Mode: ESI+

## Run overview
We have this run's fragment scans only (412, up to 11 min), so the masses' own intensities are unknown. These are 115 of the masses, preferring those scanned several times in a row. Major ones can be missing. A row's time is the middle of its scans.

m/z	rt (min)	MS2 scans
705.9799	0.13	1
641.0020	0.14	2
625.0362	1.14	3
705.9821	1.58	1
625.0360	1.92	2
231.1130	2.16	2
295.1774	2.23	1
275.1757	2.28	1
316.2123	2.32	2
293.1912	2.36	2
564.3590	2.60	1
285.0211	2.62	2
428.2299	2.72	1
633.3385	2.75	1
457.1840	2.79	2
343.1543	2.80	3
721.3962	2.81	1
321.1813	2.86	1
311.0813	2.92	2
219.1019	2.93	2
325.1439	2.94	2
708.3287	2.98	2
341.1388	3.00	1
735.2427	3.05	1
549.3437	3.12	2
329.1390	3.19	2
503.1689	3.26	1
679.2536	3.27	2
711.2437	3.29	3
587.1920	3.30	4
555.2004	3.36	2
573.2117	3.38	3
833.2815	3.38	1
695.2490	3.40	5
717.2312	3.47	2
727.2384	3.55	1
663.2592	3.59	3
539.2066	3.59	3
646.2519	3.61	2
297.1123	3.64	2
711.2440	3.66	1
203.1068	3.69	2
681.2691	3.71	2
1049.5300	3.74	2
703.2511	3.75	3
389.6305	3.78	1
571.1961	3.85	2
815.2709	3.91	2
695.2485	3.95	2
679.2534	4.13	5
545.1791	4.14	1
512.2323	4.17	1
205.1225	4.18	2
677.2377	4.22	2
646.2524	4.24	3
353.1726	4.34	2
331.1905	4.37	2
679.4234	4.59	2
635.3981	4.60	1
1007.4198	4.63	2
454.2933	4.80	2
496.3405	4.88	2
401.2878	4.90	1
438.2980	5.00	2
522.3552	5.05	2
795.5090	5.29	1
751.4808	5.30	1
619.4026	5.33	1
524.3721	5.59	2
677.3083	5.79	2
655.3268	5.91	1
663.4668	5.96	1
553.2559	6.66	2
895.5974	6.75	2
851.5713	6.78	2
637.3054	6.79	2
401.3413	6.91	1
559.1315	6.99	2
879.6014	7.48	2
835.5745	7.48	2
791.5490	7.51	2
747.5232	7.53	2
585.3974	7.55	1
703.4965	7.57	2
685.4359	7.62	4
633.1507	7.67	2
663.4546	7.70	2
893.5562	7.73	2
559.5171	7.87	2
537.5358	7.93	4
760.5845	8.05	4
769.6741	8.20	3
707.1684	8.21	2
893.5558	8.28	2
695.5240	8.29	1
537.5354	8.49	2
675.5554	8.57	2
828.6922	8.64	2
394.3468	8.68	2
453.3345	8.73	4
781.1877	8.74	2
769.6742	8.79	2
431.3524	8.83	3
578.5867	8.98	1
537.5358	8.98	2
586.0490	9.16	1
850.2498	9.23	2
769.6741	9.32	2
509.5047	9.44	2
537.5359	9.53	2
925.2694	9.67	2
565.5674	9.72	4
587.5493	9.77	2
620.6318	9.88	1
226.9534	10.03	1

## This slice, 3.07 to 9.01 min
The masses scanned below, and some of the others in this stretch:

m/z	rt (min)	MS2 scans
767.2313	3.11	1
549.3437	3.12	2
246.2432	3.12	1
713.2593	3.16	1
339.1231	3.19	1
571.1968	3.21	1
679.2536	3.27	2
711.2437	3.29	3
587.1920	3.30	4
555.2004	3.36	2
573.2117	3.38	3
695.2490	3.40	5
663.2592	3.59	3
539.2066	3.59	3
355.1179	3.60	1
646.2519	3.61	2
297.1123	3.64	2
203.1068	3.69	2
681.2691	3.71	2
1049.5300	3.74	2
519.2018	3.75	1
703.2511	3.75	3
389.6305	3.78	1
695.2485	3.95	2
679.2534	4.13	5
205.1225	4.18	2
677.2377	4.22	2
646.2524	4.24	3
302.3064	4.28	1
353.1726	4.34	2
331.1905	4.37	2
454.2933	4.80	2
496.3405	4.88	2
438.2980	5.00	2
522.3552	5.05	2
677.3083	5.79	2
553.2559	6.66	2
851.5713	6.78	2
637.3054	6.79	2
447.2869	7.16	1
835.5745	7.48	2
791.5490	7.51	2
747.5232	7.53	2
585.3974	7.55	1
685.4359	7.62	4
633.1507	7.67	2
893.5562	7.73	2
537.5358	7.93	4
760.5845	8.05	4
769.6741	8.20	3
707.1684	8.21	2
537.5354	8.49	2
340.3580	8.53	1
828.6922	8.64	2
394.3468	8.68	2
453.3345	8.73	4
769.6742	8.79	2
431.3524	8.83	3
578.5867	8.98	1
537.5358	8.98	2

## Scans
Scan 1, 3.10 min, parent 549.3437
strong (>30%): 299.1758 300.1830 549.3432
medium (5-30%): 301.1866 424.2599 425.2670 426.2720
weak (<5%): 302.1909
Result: Ion C32H45N4O4+, likely [M+H]+ of C32H44N4O4; structure open. Class: Tetrapyrroles and derivatives. This scan alone may not settle the call.
Annotated peaks: 549.3432 = C32H45N4O4+ (precursor) | 425.2670 = C25H35N3O3+• | 424.2599 = C25H34N3O3+ (loss of C7H11NO) | 300.1830 = C18H24N2O2+• | 299.1758 = C18H23N2O2+

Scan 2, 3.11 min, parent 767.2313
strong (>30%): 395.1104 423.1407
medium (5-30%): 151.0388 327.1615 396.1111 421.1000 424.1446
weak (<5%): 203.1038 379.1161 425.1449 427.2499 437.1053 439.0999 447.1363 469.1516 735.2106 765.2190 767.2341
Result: Tentative composition C40H40NaO14+.
Annotated peaks: 767.2341 = C40H40NaO14+ (precursor) | 423.1407 = C22H24NaO7+ | 395.1104 = C20H20NaO7+ | 203.1038 = C11H16NaO2+ | 151.0388 = C8H7O3+

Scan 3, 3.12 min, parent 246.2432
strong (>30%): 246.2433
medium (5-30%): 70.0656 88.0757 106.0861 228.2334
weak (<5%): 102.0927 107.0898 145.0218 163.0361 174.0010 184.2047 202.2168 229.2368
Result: Ion formula C14H32NO2+; adduct and structure open.
Annotated peaks: 246.2433 = C14H32NO2+ (precursor) | 202.2168 = C12H28NO+ (loss of C2H4O)

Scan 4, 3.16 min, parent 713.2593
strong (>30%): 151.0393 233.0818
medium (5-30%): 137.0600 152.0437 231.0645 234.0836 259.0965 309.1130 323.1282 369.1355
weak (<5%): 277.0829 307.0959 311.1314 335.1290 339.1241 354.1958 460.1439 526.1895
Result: Tentative composition C40H41O12+.
Annotated peaks: 339.1241 = C20H19O5+ | 335.1290 = C21H19O4+ | 323.1282 = C20H19O4+ | 309.1130 = C19H17O4+ | 307.0959 = C19H15O4+ | 259.0965 = C15H15O4+ | 233.0818 = C13H13O4+ | 231.0645 = C13H11O4+ | 151.0393 = C8H7O3+ | 137.0600 = C8H9O2+

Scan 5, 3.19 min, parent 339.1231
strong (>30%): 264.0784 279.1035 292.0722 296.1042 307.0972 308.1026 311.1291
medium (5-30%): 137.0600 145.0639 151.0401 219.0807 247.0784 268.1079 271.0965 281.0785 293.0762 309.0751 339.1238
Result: Ion formula C20H19O5+; adduct and structure open.
Annotated peaks: 339.1238 = C20H19O5+ (precursor) | 309.0751 = C18H13O5+ (loss of C2H6) | 307.0972 = C19H15O4+ (loss of CH4O) | 296.1042 = C18H16O4+• | 292.0722 = C18H12O4+• | 271.0965 = C16H15O4+ (loss of C4H4O) | 264.0784 = C17H12O3+• | 219.0807 = C16H11O+ (loss of C4H8O4) | 151.0401 = C8H7O3+ (loss of C12H12O2) | 145.0639 = C10H9O+ (loss of C10H10O4) | 137.0600 = C8H9O2+

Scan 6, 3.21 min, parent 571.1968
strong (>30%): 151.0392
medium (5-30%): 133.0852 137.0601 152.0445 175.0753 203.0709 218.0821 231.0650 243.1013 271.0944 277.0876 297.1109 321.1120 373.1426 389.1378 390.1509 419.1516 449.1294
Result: Tentative composition C33H31O9+.
Annotated peaks: 389.1378 = C24H21O5+ (loss of C9H10O4) | 373.1426 = C24H21O4+ (loss of C9H10O5) | 321.1120 = C20H17O4+ | 243.1013 = C15H15O3+ | 231.0650 = C13H11O4+ | 203.0709 = C12H11O3+ | 175.0753 = C11H11O2+ | 151.0392 = C8H7O3+ | 137.0601 = C8H9O2+

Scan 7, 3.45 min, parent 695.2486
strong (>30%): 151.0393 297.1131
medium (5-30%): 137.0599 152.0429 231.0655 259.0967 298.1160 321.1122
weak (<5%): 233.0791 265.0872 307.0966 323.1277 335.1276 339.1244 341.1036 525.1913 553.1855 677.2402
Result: Ion formula C40H39O11+; adduct and structure open.
Annotated peaks: 553.1855 = C33H29O8+ (loss of C7H10O3) | 323.1277 = C20H19O4+ | 321.1122 = C20H17O4+ | 297.1131 = C18H17O4+ | 259.0967 = C15H15O4+ | 231.0655 = C13H11O4+ | 151.0393 = C8H7O3+ | 137.0599 = C8H9O2+

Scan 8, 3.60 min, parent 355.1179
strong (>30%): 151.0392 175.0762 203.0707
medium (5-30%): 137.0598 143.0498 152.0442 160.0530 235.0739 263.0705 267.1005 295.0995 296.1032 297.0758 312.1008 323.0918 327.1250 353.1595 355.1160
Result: Ion C20H19O6+, likely [M+H]+ of C20H18O6; structure open.
Annotated peaks: 355.1160 = C20H19O6+ (precursor) | 323.0918 = C19H15O5+ (loss of CH4O) | 297.0758 = C17H13O5+ (loss of C3H6O) | 263.0705 = C17H11O3+ (loss of C3H8O3) | 203.0707 = C12H11O3+ (loss of C8H8O3) | 175.0762 = C11H11O2+ (loss of C9H8O4) | 160.0530 = C10H8O2+• | 151.0392 = C8H7O3+ | 143.0498 = C10H7O+ | 137.0598 = C8H9O2+
Ranked candidates for C20H18O6 [M+H]+: Preussidone, COc1cc(C2=CC(=O)C(C)(c3ccc(O)c(OC)c3)C2=O)ccc1O, p=0.19 | COc1cc(C2Oc3c(OC)cc(C=CC=O)cc3C2C=O)ccc1O, p=0.08 | COc1cc(C=C(C=O)C(C=O)=Cc2ccc(O)c(OC)c2)ccc1O, p=0.05 | COc1cc(-c2oc(-c3ccc(O)c(OC)c3)c(C=O)c2C)ccc1O (in silico), p=0.03 | other, p=0.65

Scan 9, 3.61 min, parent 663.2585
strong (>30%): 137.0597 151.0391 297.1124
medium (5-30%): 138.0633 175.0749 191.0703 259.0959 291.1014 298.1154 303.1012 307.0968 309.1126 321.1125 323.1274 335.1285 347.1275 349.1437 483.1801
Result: Tentative composition C40H39O9+.
Annotated peaks: 483.1801 = C30H27O6+ (loss of C10H12O3) | 349.1437 = C22H21O4+ | 347.1275 = C22H19O4+ | 335.1285 = C21H19O4+ | 323.1274 = C20H19O4+ | 321.1125 = C20H17O4+ | 309.1126 = C19H17O4+ | 307.0968 = C19H15O4+ | 303.1012 = C20H15O3+ | 297.1124 = C18H17O4+ | 291.1014 = C19H15O3+ | 259.0959 = C15H15O4+ | 191.0703 = C11H11O3+ | 175.0749 = C11H11O2+ | 151.0391 = C8H7O3+ | 137.0597 = C8H9O2+

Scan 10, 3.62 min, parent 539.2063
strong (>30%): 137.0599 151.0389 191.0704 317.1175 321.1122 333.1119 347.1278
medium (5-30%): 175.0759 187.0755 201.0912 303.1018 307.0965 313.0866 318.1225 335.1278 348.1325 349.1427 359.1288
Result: Formula only (level 4): ion C33H31O7+; adduct uncertain.
Annotated peaks: 359.1288 = C23H19O4+ (loss of C10H12O3) | 349.1427 = C22H21O4+ (loss of C11H10O3) | 347.1278 = C22H19O4+ (loss of C11H12O3) | 335.1278 = C21H19O4+ | 333.1119 = C21H17O4+ | 321.1122 = C20H17O4+ | 317.1175 = C21H17O3+ | 313.0866 = C21H13O3+ | 307.0965 = C19H15O4+ | 303.1018 = C20H15O3+ | 201.0912 = C13H13O2+ | 191.0704 = C11H11O3+ | 187.0755 = C12H11O2+ | 175.0759 = C11H11O2+ | 151.0389 = C8H7O3+ | 137.0599 = C8H9O2+

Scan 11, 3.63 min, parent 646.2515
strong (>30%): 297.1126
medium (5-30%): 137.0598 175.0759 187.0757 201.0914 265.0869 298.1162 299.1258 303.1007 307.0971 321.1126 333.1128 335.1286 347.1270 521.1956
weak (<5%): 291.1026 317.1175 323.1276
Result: Unassigned.

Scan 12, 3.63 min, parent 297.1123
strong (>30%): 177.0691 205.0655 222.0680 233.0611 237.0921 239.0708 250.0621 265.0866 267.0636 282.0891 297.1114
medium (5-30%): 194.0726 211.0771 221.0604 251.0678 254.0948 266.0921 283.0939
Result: Ion C18H17O4+, likely [M+H]+ of C18H16O4; structure open.
Annotated peaks: 297.1114 = C18H17O4+ (precursor) | 282.0891 = C17H14O4+• | 265.0866 = C17H13O3+ (loss of CH4O) | 254.0948 = C16H14O3+• | 250.0621 = C16H10O3+• | 239.0708 = C15H11O3+ (loss of C3H6O) | 237.0921 = C16H13O2+ (loss of C2H4O2) | 222.0680 = C15H10O2+• | 221.0604 = C15H9O2+ (loss of C3H8O2) | 205.0655 = C15H9O+ (loss of C3H8O3) | 194.0726 = C14H10O+• | 177.0691 = C14H9+ (loss of C4H8O4)
Ranked candidates for C18H16O4 [M+H]+: 5-(4-hydroxy-3-methoxyphenyl)-3-methoxynaphthalen-2-ol, COc1cc(-c2cccc3cc(O)c(OC)cc23)ccc1O, p=0.37 | Dehydroxymethylailanthoidol, C=Cc1cc(OC)c2oc(-c3ccc(O)c(OC)c3)cc2c1, p=0.11 | 8-(4-hydroxy-3-methoxyphenyl)-3-methoxynaphthalen-2-ol, COc1cc(-c2cccc3cc(OC)c(O)cc23)ccc1O, p=0.09 | COc1ccc(C=Cc2cc(OC)c3ccoc3c2)cc1O, p=0.05 | COc1ccc(C=Cc2cc(OC)c3occc3c2)cc1O, p=0.05 | other, p=0.33

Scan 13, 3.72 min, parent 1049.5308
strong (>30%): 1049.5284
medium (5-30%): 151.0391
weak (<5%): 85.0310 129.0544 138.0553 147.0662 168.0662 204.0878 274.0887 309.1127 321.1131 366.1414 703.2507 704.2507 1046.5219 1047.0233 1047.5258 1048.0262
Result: Ion C52H82NaO20+, likely [M+Na]+ of C52H82O20; structure open. Another ion of the same compound would help confirm this.
Annotated peaks: 366.1414 = C29H18+• | 321.1131 = C20H17O4+ | 309.1127 = C19H17O4+ | 151.0391 = C8H7O3+ | 147.0662 = C6H11O4+ | 129.0544 = C6H9O3+

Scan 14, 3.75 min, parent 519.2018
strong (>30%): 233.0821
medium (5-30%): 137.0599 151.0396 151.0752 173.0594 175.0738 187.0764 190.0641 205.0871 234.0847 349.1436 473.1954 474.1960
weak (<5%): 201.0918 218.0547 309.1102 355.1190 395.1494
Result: Tentative composition C30H31O8+.

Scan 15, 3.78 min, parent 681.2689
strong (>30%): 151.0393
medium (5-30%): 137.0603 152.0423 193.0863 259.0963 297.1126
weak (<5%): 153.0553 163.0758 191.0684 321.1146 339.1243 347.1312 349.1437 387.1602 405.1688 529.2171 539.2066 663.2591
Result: Tentatively Ramonanin B, (rel)-, C=C1C(c2ccc(O)c(OC)c2)OC(c2ccc(O)c(OC)c2)C12CCC1=C(C2)C(c2ccc(O)c(OC)c2)OC1c1ccc(O)c(OC)c1 (C40H40O10, [M+H]+).
Annotated peaks: 663.2591 = C40H39O9+ (loss of H2O) | 405.1688 = C25H25O5+ | 297.1126 = C18H17O4+ | 259.0963 = C15H15O4+ | 193.0863 = C11H13O3+ | 163.0758 = C10H11O2+ | 151.0393 = C8H7O3+ | 137.0603 = C8H9O2+
Ranked candidates for C40H40O10 [M+H]+: Ramonanin B, (rel)-, C=C1C(c2ccc(O)c(OC)c2)OC(c2ccc(O)c(OC)c2)C12CCC1=C(C2)C(c2ccc(O)c(OC)c2)OC1c1ccc(O)c(OC)c1, p=0.68 | other, p=0.32

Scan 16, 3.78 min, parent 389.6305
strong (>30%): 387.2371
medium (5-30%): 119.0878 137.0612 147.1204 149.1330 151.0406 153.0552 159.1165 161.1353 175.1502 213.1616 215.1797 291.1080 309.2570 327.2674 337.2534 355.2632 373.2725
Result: Small ions: 159.1165 C12H15+, 153.0552 C8H9O3+, 149.1330 C11H17+.

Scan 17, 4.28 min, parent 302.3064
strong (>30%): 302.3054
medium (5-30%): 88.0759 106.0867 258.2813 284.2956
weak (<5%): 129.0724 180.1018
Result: Ion formula C18H40NO2+; adduct and structure open.
Annotated peaks: 302.3054 = C18H40NO2+ (precursor) | 284.2956 = C18H38NO+ (loss of H2O)

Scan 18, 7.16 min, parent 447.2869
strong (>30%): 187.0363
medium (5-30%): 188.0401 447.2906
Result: Ion C28H40NaO3+, likely [M+Na]+ of C28H40O3; structure open.
Annotated peaks: 447.2906 = C28H40NaO3+ (precursor) | 187.0363 = C9H8NaO3+

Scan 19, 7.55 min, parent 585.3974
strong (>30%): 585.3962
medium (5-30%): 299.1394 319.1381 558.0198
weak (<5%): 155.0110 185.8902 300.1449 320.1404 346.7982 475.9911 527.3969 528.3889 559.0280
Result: [M+Na]+ of C30H58O9; probably CCCCCCCCCCCCCCCCCC(=O)OCCOCCOCCOCCOCCOCC(=O)O or a near isomer.

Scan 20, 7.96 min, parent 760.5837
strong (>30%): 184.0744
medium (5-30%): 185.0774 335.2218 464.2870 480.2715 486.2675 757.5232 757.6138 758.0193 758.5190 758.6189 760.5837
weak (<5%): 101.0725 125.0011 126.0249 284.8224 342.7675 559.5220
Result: Level 3: PC 34:1 | C42H82NO8P | [M+H]+.
Annotated peaks: 760.5837 = C42H83NO8P+ (precursor) | 559.5220 = C34H72O3P+ | 480.2715 = C22H43NO8P+ | 335.2218 = C20H31O4+ | 184.0744 = C5H15NO4P+

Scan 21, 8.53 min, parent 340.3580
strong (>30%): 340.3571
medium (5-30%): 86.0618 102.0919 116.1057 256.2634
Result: Ion formula C22H46NO+; adduct and structure open.

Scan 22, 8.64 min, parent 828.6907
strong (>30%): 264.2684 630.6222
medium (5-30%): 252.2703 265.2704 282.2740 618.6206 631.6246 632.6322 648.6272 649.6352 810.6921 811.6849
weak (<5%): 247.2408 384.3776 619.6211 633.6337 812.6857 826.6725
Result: Probably HexCer 42:1;O3, C48H93NO9, as [M+H]+. This scan alone may not settle the call.
Annotated peaks: 648.6272 = C42H82NO3+ (loss of C6H12O6) | 632.6322 = C42H82NO2+ (loss of C6H12O7) | 618.6206 = C41H80NO2+ | 264.2684 = C18H34N+

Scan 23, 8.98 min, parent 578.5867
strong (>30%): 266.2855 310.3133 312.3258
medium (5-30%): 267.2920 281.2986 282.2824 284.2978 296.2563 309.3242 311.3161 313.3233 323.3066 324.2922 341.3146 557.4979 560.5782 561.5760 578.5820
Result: Ion formula C38H76NO2+; adduct and structure open.

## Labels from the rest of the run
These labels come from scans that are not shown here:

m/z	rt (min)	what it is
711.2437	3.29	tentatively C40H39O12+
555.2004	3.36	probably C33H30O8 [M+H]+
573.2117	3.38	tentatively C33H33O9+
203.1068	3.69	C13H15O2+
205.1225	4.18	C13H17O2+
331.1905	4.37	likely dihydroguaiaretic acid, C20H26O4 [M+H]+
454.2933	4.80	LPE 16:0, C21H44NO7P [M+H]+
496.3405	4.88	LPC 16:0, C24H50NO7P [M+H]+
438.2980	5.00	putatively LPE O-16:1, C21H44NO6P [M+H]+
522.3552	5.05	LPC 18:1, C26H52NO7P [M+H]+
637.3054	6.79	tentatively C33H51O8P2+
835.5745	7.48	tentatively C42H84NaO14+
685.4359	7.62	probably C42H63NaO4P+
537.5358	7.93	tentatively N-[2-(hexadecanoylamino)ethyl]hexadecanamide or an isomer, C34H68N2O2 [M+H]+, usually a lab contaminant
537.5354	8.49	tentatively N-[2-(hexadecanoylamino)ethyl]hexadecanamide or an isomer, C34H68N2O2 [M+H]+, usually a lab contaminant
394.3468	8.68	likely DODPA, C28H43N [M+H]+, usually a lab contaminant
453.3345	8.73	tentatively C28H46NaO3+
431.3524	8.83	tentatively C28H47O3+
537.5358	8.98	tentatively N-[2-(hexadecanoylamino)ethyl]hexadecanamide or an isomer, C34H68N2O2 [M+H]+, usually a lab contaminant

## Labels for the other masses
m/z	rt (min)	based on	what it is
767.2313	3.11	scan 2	tentatively C40H40NaO14+
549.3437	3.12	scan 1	probably C32H44N4O4 [M+H]+
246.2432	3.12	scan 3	C14H32NO2+
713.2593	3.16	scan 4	tentatively C40H41O12+
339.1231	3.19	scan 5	C20H19O5+
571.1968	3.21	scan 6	tentatively C33H31O9+
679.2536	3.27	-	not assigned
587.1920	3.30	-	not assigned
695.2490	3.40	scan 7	C40H39O11+
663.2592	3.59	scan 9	tentatively C40H39O9+
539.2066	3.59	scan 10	C33H31O7+
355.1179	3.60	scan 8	probably C20H18O6 [M+H]+
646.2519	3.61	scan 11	not assigned
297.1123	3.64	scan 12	probably C18H16O4 [M+H]+
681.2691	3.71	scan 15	tentatively Ramonanin B, (rel)-, C40H40O10 [M+H]+
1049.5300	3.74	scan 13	probably C52H82O20 [M+Na]+
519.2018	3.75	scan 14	tentatively C30H31O8+
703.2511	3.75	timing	probably [M+Na]+ of the molecule that gives 681.2691 (tentatively Ramonanin B, (rel)-)
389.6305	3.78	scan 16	not assigned
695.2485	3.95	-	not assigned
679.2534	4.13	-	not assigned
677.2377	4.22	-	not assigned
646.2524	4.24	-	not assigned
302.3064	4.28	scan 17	C18H40NO2+
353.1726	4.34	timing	probably [M+Na]+ of the molecule that gives 331.1905 (likely dihydroguaiaretic acid)
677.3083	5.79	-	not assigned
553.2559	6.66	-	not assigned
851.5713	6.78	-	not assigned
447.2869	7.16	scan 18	probably C28H40O3 [M+Na]+
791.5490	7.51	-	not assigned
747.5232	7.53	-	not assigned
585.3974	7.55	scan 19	likely CCCCCCCCCCCCCCCCCC(=O)OCCOCCOCCOCCOCCOCC(=O)O or an isomer, C30H58O9 [M+Na]+, usually a lab contaminant
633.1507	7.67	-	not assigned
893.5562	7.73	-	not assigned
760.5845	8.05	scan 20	PC 34:1, C42H82NO8P [M+H]+
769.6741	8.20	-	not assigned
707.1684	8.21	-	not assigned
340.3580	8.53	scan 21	probably C22H46NO+
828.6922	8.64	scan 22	likely HexCer 42:1;O3, C48H93NO9 [M+H]+
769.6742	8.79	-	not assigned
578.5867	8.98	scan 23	probably C38H76NO2+

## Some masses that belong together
- At 3.71 min, 2 masses probably come from one molecule, tentatively Ramonanin B, (rel)- (C40H40O10): 681.2691 [M+H]+ and 703.2511 [M+Na]+.
- At 4.37 min, 2 masses probably come from one molecule, likely dihydroguaiaretic acid (C20H26O4): 331.1905 [M+H]+ and 353.1726 [M+Na]+.